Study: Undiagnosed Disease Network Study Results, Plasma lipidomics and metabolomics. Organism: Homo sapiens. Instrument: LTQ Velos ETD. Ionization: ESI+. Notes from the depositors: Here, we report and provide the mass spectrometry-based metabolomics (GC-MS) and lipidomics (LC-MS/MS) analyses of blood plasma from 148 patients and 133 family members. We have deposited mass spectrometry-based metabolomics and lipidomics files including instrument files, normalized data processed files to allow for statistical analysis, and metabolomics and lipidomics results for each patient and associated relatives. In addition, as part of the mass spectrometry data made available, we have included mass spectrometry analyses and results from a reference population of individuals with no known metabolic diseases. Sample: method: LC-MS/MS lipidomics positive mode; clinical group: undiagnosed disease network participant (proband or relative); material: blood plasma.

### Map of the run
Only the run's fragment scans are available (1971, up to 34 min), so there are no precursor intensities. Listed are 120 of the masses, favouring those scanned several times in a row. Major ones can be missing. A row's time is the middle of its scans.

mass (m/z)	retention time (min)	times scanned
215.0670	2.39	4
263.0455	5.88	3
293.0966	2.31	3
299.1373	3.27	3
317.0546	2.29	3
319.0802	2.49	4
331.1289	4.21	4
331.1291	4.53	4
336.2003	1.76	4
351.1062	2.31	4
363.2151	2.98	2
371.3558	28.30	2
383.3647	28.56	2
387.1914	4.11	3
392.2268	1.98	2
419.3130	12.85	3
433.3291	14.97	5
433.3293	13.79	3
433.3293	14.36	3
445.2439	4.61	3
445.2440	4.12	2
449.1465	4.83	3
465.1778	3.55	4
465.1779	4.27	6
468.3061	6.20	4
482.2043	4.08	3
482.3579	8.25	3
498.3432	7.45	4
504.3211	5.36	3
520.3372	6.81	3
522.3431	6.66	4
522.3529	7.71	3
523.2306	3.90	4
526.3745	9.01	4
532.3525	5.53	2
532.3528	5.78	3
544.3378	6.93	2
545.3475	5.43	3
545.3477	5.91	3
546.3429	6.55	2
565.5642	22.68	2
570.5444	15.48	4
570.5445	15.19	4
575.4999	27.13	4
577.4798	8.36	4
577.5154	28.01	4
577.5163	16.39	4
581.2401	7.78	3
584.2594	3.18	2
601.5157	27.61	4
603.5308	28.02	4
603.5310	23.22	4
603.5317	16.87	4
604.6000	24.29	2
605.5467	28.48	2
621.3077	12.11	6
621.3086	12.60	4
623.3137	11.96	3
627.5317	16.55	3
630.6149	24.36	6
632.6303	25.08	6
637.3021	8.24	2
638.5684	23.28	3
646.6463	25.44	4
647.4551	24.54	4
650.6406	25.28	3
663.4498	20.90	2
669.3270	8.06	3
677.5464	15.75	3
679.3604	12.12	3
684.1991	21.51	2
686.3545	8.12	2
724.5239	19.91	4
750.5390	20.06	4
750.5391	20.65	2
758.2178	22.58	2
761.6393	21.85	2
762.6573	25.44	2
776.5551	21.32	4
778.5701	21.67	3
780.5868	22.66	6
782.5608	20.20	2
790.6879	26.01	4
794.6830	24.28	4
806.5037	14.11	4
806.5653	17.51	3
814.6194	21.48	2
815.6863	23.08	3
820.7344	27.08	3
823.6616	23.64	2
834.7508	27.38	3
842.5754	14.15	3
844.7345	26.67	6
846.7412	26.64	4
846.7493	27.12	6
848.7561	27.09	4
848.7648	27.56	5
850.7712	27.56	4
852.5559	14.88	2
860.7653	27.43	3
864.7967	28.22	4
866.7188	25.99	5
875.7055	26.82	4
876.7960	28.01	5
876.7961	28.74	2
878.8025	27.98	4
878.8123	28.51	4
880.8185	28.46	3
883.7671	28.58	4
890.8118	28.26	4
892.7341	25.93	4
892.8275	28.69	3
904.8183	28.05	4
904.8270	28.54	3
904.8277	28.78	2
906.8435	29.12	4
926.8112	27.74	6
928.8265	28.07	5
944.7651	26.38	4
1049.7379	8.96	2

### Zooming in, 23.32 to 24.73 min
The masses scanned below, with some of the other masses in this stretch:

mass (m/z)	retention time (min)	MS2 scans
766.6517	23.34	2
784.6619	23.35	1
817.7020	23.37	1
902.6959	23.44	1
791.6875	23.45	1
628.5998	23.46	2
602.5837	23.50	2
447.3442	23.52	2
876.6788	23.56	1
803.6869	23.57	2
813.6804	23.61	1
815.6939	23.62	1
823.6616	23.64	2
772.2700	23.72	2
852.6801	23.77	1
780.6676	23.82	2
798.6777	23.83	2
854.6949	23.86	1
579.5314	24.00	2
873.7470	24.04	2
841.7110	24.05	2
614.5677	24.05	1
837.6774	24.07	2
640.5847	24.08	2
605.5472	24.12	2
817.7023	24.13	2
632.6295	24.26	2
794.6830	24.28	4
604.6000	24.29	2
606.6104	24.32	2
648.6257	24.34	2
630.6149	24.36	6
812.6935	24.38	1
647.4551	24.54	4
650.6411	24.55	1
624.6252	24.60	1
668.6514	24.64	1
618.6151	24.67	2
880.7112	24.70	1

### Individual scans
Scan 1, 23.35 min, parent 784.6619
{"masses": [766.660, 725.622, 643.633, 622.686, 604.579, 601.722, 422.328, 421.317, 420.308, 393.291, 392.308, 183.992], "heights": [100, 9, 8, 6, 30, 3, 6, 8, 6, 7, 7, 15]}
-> Tentative composition C46H90NO8+.

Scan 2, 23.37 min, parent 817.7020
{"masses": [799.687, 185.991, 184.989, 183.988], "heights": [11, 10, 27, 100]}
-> Tentative composition C47H96N2O6P+. What was isolated is the M+2 isotope of that ion.

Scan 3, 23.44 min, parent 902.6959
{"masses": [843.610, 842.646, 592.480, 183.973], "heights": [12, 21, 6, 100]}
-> Tentative composition C54H97NO7P+. This scan alone may not settle the call. Some main peaks are unassigned, so the spectrum may be mixed.

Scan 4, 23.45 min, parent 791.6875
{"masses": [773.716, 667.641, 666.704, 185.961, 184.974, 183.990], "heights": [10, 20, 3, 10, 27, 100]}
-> Tentative composition C45H94N2O6P+. What was isolated is the M+2 isotope of that ion.

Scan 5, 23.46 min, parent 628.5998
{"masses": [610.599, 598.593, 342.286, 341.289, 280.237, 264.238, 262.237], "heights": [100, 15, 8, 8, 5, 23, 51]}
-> Ion formula C42H78NO2+; adduct and structure open. This scan alone may not settle the call. Some main peaks are unassigned, so the spectrum may be mixed.

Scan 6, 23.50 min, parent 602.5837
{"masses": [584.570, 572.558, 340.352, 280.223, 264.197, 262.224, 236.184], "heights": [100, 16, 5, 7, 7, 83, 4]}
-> Ion formula C40H76NO2+; adduct and structure open. This scan alone may not settle the call.

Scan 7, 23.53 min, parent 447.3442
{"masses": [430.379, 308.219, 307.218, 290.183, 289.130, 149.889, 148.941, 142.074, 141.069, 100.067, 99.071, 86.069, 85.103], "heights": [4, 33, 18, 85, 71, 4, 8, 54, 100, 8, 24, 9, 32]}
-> Tentative composition C28H47O4+. Some main peaks are unassigned, so the spectrum may be mixed.

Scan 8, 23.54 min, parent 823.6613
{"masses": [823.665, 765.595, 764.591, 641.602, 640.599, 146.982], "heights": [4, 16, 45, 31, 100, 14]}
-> Ion C46H93N2NaO6P+, likely [M+Na]+ of C46H93N2O6P; structure open. Estimated probability 0.90.
Annotated peaks:
- 146.982: C2H5NaO4P+
- 764.591: C43H84NNaO6P+ loss of C3H9N
- 823.665: precursor

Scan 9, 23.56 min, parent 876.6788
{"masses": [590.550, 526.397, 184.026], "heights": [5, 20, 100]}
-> Tentative composition C52H95NO7P+. This scan alone may not settle the call.

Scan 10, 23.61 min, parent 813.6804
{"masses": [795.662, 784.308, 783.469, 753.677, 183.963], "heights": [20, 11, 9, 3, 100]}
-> Tentative composition C47H94N2O6P+. This scan alone may not settle the call. Some main peaks are unassigned, so the spectrum may be mixed.

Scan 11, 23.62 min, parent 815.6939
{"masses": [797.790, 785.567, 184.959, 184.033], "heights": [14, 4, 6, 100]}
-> Tentative composition C47H96N2O6P+. This scan alone may not settle the call.

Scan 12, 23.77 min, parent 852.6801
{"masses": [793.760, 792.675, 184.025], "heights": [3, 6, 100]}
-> Tentative composition C50H95NO7P+. This scan alone may not settle the call.

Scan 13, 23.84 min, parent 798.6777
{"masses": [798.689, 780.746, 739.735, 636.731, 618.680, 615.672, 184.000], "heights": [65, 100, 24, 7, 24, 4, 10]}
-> Ion formula C47H92NO8+; adduct and structure open. This scan alone may not settle the call. Some main peaks are unassigned, so the spectrum may be mixed.

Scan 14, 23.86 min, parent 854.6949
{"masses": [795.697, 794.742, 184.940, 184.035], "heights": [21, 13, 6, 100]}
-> Tentative composition C50H97NO7P+. This scan alone may not settle the call. Some main peaks are unassigned, so the spectrum may be mixed.

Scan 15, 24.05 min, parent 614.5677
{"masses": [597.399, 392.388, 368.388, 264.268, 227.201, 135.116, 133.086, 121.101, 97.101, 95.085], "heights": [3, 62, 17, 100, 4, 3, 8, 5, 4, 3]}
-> Tentative composition C37H76NO5+. Estimated probability 0.57.
Annotated peaks:
- 121.101: C9H13+
- 227.201: C14H27O2+
- 264.268: C18H34N+
- 368.388: C24H50NO+

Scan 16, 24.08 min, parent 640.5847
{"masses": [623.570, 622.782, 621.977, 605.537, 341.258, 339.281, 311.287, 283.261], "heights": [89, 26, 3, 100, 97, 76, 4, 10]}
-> Tentative composition C39H78NO5+.

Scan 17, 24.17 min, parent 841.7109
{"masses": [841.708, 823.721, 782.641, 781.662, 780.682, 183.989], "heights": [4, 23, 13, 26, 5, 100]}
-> Tentative composition C49H98N2O6P+. This scan alone may not settle the call.

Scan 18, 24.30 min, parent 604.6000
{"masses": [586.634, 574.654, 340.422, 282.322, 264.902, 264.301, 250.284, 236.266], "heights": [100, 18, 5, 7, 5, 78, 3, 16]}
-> Tentative composition C40H78NO2+. This scan alone may not settle the call. Some main peaks are unassigned, so the spectrum may be mixed.

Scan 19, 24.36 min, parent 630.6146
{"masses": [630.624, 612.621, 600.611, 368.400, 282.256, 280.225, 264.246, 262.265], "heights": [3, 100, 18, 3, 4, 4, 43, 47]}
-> Ion formula C42H80NO2+; adduct and structure open. This scan alone may not settle the call.

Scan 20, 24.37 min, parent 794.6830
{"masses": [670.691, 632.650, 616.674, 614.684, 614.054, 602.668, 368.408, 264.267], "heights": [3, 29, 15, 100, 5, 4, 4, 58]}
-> Ion formula C48H92NO7+; adduct and structure open. This scan alone may not settle the call.

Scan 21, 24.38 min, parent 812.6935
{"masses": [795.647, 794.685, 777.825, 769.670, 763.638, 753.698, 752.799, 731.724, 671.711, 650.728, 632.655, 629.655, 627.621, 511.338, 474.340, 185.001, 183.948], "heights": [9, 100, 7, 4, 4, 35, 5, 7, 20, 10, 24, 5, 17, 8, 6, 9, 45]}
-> Likely the lipid HexCer 42:1;O2 (C48H93NO8, [M+H]+).

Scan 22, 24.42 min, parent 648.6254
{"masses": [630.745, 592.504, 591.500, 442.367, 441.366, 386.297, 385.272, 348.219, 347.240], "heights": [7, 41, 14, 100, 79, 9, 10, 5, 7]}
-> Ion formula C42H82NO3+; adduct and structure open. This scan alone may not settle the call.

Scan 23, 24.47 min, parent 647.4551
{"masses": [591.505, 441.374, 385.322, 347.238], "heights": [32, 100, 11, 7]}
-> Ion formula C42H64O3P+; adduct and structure open. This scan alone may not settle the call.

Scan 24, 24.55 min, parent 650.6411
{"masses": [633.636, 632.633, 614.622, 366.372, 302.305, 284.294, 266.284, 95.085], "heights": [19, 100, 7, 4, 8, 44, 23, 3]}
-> Tentatively the lipid Cer 42:1;O2 (C42H83NO3, [M+H]+). Estimated probability 0.67.
Annotated peaks:
- 266.284: C18H36N+
- 284.294: C18H38NO+
- 302.305: C18H40NO2+
- 614.622: C42H80NO+ loss of 2 H2O
- 632.633: C42H82NO2+ loss of H2O

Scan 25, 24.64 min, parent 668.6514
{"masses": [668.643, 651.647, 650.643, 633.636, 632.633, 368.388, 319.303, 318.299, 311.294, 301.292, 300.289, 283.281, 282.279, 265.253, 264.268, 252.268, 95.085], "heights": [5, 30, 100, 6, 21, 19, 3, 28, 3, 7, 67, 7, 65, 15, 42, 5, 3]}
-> Likely the lipid Cer 42:0;O3 (C42H85NO4, [M+H]+). Estimated probability 0.71.
Annotated peaks:
- 252.268: C17H34N+
- 264.268: C18H34N+
- 265.253: C18H33O+
- 282.279: C18H36NO+
- 300.289: C18H38NO2+
- 318.299: C18H40NO3+
- 368.388: C24H50NO+
- 632.633: C42H82NO2+ loss of 2 H2O
- 650.643: C42H84NO3+ loss of H2O

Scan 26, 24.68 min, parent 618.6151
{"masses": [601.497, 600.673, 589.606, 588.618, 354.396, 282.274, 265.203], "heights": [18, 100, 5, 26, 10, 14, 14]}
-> Tentative composition C41H80NO2+. Some main peaks are unassigned, so the spectrum may be mixed.

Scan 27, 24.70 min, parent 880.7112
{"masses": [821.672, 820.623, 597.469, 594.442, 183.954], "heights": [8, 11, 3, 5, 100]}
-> Tentative composition C52H99NO7P+. This scan alone may not settle the call. Some main peaks are unassigned, so the spectrum may be mixed.

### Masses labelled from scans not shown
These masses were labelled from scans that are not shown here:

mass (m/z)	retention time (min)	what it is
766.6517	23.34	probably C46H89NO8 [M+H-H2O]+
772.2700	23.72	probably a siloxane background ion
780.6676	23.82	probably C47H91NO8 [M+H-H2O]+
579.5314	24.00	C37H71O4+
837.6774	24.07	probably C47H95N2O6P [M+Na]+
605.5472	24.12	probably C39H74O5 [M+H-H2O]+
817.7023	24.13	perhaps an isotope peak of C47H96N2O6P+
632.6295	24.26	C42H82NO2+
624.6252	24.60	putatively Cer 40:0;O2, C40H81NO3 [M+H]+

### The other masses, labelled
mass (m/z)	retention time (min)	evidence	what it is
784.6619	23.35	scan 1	tentatively C46H90NO8+
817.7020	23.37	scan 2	perhaps an isotope peak of C47H96N2O6P+
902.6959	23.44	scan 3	tentatively C54H97NO7P+ (the spectrum may be mixed)
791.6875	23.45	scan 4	perhaps an isotope peak of C45H94N2O6P+
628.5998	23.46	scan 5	probably C42H78NO2+ (the spectrum may be mixed)
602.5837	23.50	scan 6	probably C40H76NO2+
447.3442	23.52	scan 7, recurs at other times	tentatively C28H47O4+ (the spectrum may be mixed) (perhaps background, or a peak's tail)
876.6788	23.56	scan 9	tentatively C52H95NO7P+
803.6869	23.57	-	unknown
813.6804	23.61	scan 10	tentatively C47H94N2O6P+ (the spectrum may be mixed)
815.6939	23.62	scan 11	tentatively C47H96N2O6P+
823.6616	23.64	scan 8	probably C46H93N2O6P [M+Na]+
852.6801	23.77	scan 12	tentatively C50H95NO7P+
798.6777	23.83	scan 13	probably C47H92NO8+ (the spectrum may be mixed)
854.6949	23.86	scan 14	tentatively C50H97NO7P+ (the spectrum may be mixed)
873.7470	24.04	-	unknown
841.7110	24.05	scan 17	tentatively C49H98N2O6P+
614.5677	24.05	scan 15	tentatively C37H76NO5+
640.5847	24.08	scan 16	tentatively C39H78NO5+
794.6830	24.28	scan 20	probably C48H92NO7+
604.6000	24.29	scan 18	tentatively C40H78NO2+ (the spectrum may be mixed)
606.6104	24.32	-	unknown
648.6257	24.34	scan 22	probably C42H82NO3+
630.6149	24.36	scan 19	probably C42H80NO2+
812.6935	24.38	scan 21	likely HexCer 42:1;O2, C48H93NO8 [M+H]+
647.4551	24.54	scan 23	probably C42H64O3P+
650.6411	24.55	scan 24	tentatively Cer 42:1;O2, C42H83NO3 [M+H]+
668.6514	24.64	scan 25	likely Cer 42:0;O3, C42H85NO4 [M+H]+
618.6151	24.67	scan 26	tentatively C41H80NO2+ (the spectrum may be mixed)
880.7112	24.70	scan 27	tentatively C52H99NO7P+ (the spectrum may be mixed)